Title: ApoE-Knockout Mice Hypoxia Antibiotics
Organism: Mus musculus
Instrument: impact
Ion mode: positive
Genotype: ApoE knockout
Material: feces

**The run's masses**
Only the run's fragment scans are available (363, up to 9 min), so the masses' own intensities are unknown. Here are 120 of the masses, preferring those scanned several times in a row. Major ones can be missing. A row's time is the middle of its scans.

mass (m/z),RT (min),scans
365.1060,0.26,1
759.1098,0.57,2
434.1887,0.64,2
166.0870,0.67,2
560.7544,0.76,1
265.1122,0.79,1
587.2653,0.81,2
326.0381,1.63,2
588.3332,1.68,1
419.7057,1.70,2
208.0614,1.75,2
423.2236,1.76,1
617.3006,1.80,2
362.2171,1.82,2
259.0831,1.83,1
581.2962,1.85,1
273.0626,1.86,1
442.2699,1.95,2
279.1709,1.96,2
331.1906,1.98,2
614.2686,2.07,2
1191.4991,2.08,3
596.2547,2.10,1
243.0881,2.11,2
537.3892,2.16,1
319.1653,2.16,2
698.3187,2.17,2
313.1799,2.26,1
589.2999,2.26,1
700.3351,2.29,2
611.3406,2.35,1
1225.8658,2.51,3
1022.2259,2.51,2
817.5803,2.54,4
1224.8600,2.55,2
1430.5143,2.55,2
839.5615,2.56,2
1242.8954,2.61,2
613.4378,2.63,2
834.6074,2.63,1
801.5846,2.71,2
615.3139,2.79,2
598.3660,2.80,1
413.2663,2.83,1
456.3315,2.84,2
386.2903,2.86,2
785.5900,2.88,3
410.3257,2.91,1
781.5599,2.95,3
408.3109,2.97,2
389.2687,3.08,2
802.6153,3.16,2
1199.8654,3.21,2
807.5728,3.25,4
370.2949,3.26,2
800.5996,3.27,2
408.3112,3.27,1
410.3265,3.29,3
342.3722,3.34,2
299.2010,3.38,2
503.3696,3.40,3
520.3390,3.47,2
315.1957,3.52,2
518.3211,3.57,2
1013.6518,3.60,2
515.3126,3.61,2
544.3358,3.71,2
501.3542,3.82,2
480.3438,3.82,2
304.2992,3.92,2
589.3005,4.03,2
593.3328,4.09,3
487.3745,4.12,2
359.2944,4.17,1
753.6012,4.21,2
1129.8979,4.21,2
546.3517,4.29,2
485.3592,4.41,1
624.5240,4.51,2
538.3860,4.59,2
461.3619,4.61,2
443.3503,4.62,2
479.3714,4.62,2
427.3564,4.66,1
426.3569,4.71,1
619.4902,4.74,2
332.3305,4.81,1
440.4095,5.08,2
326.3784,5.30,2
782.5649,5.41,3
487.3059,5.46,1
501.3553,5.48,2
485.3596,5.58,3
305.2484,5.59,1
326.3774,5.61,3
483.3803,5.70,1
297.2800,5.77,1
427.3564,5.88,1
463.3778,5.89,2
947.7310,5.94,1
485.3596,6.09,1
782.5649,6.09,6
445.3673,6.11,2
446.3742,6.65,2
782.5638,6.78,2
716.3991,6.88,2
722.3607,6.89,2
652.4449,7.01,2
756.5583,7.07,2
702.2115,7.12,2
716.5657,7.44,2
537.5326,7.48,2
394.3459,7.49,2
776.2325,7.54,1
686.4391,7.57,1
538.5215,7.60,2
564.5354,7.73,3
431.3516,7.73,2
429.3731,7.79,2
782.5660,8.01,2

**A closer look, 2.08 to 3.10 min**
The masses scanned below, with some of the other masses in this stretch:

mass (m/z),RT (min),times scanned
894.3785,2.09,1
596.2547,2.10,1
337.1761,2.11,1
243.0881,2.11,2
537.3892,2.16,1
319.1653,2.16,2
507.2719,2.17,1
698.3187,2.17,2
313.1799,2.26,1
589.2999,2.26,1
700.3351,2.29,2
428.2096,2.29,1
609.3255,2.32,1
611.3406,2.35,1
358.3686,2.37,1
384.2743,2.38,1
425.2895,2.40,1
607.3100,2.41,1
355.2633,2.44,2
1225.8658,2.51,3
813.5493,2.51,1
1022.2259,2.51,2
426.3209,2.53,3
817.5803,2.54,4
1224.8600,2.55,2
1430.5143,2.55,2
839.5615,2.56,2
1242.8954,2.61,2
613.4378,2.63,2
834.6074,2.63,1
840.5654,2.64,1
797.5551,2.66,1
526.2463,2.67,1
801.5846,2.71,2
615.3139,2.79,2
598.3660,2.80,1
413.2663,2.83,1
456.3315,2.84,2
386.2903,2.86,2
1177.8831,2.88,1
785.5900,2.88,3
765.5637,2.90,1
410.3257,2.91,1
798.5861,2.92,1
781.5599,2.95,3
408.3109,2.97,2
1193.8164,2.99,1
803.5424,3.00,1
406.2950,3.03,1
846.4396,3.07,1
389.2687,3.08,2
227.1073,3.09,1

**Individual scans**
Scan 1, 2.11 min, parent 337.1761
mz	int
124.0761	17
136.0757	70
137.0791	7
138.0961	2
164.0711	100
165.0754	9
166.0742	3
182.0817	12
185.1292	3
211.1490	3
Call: Ion formula probably C17H25N2O5+.

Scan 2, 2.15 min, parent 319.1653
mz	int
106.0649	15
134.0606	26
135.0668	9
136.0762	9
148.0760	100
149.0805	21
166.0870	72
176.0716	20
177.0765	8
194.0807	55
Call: Likely formula C17H22N2O4 ([M+H]+, ion C17H23N2O4+).

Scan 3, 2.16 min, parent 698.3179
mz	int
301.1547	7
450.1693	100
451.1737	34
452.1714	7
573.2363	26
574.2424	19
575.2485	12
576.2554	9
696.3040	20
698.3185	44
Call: Likely formula C35H47N5O8S ([M+H]+, ion C35H48N5O8S+).
Ranked candidates for C35H47N5O8S [M+H]+: C=CC1=C(C)C(Cc2[nH]c(Cc3[nH]c(CC4NC(=O)C(CC)=C4C)c(C)c3CCC(=O)O)c(CCC(=O)NCCS(=O)(=O)O)c2C)NC1=O (in silico) 0.15; not listed 0.85

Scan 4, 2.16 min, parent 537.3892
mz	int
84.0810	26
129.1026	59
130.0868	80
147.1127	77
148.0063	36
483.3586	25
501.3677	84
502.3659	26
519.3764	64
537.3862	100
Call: C30H52N2O6, [M+H]+: Lys-bMCA or an isomer (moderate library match). CC(CCC(=O)NC(CCCCN)C(=O)O)C1CCC2C3C(O)C(O)C4CC(O)CCC4(C)C3CCC12C

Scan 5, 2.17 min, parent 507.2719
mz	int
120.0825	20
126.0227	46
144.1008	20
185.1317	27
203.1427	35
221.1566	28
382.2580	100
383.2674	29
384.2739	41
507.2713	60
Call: Likely formula C23H42N2O8S ([M+H]+, ion C23H43N2O8S+). A better scan would help confirm this.

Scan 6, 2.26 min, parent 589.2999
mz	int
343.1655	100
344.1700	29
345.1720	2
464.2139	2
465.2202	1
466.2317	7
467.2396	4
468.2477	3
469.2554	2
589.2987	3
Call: [M+H]+ of C33H40N4O6; best candidate, uncertain: C=CC1=C(C)C(CC2=NC(=Cc3[nH]c(CC4NC(=O)C(C)=C4CC)c(C)c3CCC(=O)O)C(CCC(=O)O)=C2C)NC1=O.
Ranked candidates for C33H40N4O6 [M+H]+: C=CC1=C(C)C(CC2=NC(=Cc3[nH]c(CC4NC(=O)C(C)=C4CC)c(C)c3CCC(=O)O)C(CCC(=O)O)=C2C)NC1=O 0.55; not listed 0.45

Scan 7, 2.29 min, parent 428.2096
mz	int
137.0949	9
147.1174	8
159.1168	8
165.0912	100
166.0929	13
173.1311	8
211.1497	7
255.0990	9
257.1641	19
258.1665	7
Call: Likely formula C21H33NO6S ([M+H]+, ion C21H34NO6S+). A better scan would help confirm this.

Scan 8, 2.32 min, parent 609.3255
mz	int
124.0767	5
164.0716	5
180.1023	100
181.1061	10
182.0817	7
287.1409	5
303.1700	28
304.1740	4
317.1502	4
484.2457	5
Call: Likely formula C33H44N4O7 ([M+H]+, ion C33H45N4O7+). Likely class: Tetrapyrroles and derivatives.

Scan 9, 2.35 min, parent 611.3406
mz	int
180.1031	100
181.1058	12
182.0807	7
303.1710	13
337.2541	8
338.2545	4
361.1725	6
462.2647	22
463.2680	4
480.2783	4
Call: Ion formula probably C33H47N4O7+.
Ranked candidates for C33H46N4O7 [M+H]+: CCC1C(C=C2NC(Cc3[nH]c(CC4NC(=O)C(C(C)O)=C4C)c(C)c3CCC(=O)O)=C(CCC(=O)O)C2C)NC(=O)C1C 0.06; CC=C1C(O)NC(Cc2[nH]c(C=c3[nH]c(=C(O)C4NC(=O)C(C)C4CC)c(C)c3CCC(=O)O)c(CCC(=O)O)c2C)C1C 0.05; CCC1=C(C)C(Cc2[nH]c(Cc3[nH]c(CC4NC(O)C(C)C4CC)c(C)c3CCC(=O)O)c(CCC(=O)O)c2CO)=NC1=O 0.03; not listed 0.86

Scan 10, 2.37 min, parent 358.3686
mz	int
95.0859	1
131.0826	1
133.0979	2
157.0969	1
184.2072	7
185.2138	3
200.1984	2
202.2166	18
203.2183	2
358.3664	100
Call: Ion formula probably C22H48NO2+.

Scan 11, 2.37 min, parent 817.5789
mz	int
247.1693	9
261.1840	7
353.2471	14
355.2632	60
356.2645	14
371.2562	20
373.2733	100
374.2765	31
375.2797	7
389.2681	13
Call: Ion formula probably C48H81O10+.

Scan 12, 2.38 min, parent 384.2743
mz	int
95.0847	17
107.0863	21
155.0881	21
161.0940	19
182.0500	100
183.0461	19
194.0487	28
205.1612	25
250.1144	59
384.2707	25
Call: Ion formula probably C21H38NO5+. Some main peaks are unassigned, so the spectrum may be mixed.

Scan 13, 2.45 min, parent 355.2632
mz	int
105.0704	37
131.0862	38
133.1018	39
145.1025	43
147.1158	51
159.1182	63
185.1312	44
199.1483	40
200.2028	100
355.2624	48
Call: Composition C24H35O2+; not identified further. May be an in-source fragment.

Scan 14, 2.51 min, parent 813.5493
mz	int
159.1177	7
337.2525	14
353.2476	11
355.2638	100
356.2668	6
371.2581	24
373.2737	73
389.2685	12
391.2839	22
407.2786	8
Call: Ion formula probably C48H77O10+. A better scan would help confirm this.
Ranked candidates for C24H38O5 [2M+H]+: CC(CCC(=O)O)C1CCC2C3C(O)C(=O)C4CC(O)CCC4(C)C3CCC12C 0.10; not listed 0.90

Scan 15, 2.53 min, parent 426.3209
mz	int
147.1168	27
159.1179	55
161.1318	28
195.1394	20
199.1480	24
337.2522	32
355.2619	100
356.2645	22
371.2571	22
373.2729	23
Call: [M+NH4]+ of C24H40O5, probably Muricholic acid, CC(CCC(=O)O)C1CCC2C3C(O)C(O)C4CC(O)CCC4(C)C3CCC12C.
Ranked candidates for C24H40O5 [M+NH4]+: Muricholic acid, CC(CCC(=O)O)C1CCC2C3C(O)C(O)C4CC(O)CCC4(C)C3CCC12C 0.70; CC(CCC(=O)O)C1CCC2C3C(O)CC4CC(O)CCC4(C)C3C(O)CC12C 0.05; not listed 0.25

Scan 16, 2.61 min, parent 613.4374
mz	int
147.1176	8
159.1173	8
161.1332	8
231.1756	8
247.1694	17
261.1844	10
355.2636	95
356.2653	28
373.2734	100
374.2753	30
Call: By mass alone: 161.1332 C12H17+, 159.1173 C12H15+, 147.1176 C11H15+.

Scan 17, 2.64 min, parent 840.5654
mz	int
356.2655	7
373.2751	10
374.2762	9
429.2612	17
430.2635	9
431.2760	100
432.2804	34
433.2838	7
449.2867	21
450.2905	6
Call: Composition C48H80NaO10+; not identified further. What was isolated is the M+1 isotope of that ion.

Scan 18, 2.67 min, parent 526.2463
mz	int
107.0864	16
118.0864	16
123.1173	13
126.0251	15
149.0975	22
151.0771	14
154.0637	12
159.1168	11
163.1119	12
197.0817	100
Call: By mass alone: 159.1168 C12H15+, 149.0975 C10H13O+, 123.1173 C9H15+, 118.0864 C5H12NO2+, 107.0864 C8H11+.

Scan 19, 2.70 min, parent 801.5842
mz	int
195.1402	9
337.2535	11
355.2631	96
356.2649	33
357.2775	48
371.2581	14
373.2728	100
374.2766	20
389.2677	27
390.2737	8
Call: Ion formula probably C48H81O9+. A better scan would help confirm this.
Ranked candidates for C48H80O9 [M+H]+: CC(CCC(=O)O)C1CCC(C)C2C(O)CC3CC(OC(=O)CCC(C)C4CCC5C6C(O)CC7CC(O)CCC7(C)C6CC(O)C45C)CCC3(C)C2CC(O)C1 0.25; not listed 0.75

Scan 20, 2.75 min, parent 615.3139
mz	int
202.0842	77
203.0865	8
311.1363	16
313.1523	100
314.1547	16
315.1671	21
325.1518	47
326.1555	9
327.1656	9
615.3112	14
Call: [M+Na]+ of C33H44N4O6; best candidate, uncertain: Urobilinogen, CCC1=C(C)C(Cc2[nH]c(Cc3[nH]c(CC4NC(=O)C(C)=C4CC)c(C)c3CCC(=O)O)c(CCC(=O)O)c2C)NC1=O.
Ranked candidates for C33H44N4O6 [M+Na]+: Urobilinogen, CCC1=C(C)C(Cc2[nH]c(Cc3[nH]c(CC4NC(=O)C(C)=C4CC)c(C)c3CCC(=O)O)c(CCC(=O)O)c2C)NC1=O 0.56; CCC1=C(C)C(Cc2[nH]c(Cc3[nH]c(CC4NC(=O)C(CC)=C4C)c(C)c3CCC(=O)O)c(CCC(=O)O)c2C)NC1=O 0.16; not listed 0.28

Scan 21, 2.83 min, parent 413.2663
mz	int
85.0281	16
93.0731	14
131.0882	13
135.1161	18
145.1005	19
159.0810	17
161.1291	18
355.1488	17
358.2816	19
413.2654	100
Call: Ion formula probably C24H38NaO4+. A better scan would help confirm this.

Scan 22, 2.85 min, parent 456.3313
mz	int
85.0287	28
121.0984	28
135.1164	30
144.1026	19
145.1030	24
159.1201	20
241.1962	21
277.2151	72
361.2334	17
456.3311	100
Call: Ion formula probably C25H46NO6+. A better scan would help confirm this.

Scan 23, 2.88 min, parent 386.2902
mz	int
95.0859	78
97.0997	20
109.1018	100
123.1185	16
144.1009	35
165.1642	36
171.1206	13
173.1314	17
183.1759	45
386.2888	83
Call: Ion formula probably C21H40NO5+. A better scan would help confirm this.

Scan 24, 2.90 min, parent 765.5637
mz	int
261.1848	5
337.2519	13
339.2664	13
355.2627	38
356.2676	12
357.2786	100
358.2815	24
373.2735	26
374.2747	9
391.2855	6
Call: Ion formula probably C48H77O7+.

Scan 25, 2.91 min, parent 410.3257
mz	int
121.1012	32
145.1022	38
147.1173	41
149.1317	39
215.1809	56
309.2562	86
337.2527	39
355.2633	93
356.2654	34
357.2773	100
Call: Likely Deoxycholic acid, CC(CCC(=O)O)C1CCC2C3CCC4CC(O)CCC4(C)C3CC(O)C12C or a close isomer (C24H40O4, [M+NH4]+).
Ranked candidates for C24H40O4 [M+NH4]+: Deoxycholic acid, CC(CCC(=O)O)C1CCC2C3CCC4CC(O)CCC4(C)C3CC(O)C12C 0.12; Hyodeoxycholic acid, CC(CCC(=O)O)C1CCC2C3CC(O)C4CC(O)CCC4(C)C3CCC12C 0.09; CC1CCC2(C)C(C1)CC(O)C1C3CCC(C(C)CCC(=O)O)C3C(O)CC12 0.09; CC(CCC(=O)O)C1CCC2C3CCC4CCC(O)C(O)C4(C)C3CCC12C 0.08; CC(CCC(=O)O)C1CCC2C3CCC4CC(O)CCC4(C)C3C(O)CC12C 0.07; not listed 0.55

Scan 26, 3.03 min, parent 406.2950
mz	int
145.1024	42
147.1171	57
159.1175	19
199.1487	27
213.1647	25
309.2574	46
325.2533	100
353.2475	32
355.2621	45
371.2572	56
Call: Precursor loses H2O + NH3 to 371.2572. Likely formula C24H36O4 ([M+NH4]+, ion C24H40NO4+).
Ranked candidates: 3,12-Diketocholanic acid, CC(CCC(=O)O)C1CCC2C3CCC4CC(=O)CCC4(C)C3CC(=O)C12C as [M+NH4]+ 0.49; CC(CCC(N)=O)C1CCC2C3C(O)CC4CC(O)CCC4(C)C3CC(=O)C12C as [M+H]+ 0.04; 7,12-Dioxo-5beta-cholan-24-oic acid, CC(CCC(=O)O)C1CCC2C3C(=O)CC4CCCCC4(C)C3CC(=O)C12C as [M+NH4]+ 0.03; not listed 0.44

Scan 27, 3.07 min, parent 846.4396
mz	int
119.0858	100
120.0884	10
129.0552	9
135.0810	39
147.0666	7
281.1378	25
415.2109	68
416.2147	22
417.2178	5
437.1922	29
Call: Ion formula probably C48H64NO12+. This ion alone may not settle the call.

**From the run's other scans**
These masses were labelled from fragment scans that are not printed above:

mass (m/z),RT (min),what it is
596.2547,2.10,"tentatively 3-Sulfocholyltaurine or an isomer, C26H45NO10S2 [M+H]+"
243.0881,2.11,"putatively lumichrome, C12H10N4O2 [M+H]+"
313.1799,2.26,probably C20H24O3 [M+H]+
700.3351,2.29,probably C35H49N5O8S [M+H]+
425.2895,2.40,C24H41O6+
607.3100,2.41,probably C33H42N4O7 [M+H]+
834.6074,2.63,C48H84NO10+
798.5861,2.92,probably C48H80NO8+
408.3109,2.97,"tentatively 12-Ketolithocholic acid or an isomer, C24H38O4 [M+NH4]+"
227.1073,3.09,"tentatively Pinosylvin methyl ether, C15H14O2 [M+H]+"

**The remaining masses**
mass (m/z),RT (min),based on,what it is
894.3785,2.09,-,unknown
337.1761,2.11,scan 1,tentatively C17H25N2O5+
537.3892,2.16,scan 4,"tentatively Lys-bMCA or an isomer, C30H52N2O6 [M+H]+"
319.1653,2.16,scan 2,probably C17H22N2O4 [M+H]+
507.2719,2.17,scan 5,probably C23H42N2O8S [M+H]+
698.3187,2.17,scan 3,probably C35H47N5O8S [M+H]+
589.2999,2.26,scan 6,"tentatively C=CC1=C(C)C(CC2=NC(=Cc3[nH]c(CC4NC(=O)C(C)=C4CC)c(C)c3CCC(=O)O)C(CCC(=O)O)=C2C)NC1=O, C33H40N4O6 [M+H]+"
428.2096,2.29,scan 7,probably C21H33NO6S [M+H]+
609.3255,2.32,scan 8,probably C33H44N4O7 [M+H]+
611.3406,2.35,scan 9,tentatively C33H47N4O7+
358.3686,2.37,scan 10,tentatively C22H48NO2+
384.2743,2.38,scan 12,tentatively C21H38NO5+ (the spectrum may be mixed)
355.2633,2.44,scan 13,C24H35O2+
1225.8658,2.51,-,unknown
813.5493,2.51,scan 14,tentatively C48H77O10+
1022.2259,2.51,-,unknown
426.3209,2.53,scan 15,"likely Muricholic acid, C24H40O5 [M+NH4]+"
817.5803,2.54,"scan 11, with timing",probably [2M+H]+ of the molecule that gives 426.3209 (likely Muricholic acid)
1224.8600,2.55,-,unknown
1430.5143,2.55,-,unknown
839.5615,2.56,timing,probably [2M+Na]+ of the molecule that gives 426.3209 (likely Muricholic acid)
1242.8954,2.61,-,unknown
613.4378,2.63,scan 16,unknown
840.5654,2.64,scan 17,perhaps an isotope peak of C48H80NaO10+
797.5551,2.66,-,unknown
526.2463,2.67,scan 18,unknown
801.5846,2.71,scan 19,tentatively C48H81O9+
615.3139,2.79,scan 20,"tentatively Urobilinogen, C33H44N4O6 [M+Na]+"
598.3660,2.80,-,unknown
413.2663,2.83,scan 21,tentatively C24H38NaO4+
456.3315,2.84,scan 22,tentatively C25H46NO6+
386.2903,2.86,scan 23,tentatively C21H40NO5+
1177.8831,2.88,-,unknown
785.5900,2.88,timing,probably [2M+H]+ of the molecule that gives 410.3257 (likely Deoxycholic acid or an isomer)
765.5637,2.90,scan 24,tentatively C48H77O7+
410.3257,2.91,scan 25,"likely Deoxycholic acid or an isomer, C24H40O4 [M+NH4]+"
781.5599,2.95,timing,probably [2M+H]+ of the molecule that gives 408.3109 (tentatively 12-Ketolithocholic acid or an isomer)
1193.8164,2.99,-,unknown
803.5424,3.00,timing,probably [2M+Na]+ of the molecule that gives 408.3109 (tentatively 12-Ketolithocholic acid or an isomer)
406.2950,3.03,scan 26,probably C24H36O4 [M+NH4]+
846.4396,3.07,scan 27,tentatively C48H64NO12+
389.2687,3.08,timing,probably [M+H]+ of the molecule that gives 406.2950 (C24H36O4)

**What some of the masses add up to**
- At 2.53 min, 3 masses probably come from one molecule, likely Muricholic acid (C24H40O5): 426.3209 [M+NH4]+, 817.5803 [2M+H]+ and 839.5615 [2M+Na]+.
- At 2.91 min, 2 masses probably come from one molecule, likely Deoxycholic acid or an isomer (C24H40O4): 410.3257 [M+NH4]+ and 785.5900 [2M+H]+.
- At 2.97 min, 3 masses probably come from one molecule, tentatively 12-Ketolithocholic acid or an isomer (C24H38O4): 408.3109 [M+NH4]+, 781.5599 [2M+H]+ and 803.5424 [2M+Na]+.
- At 3.03 min, 2 masses probably come from one molecule, C24H36O4: 406.2950 [M+NH4]+ and 389.2687 [M+H]+.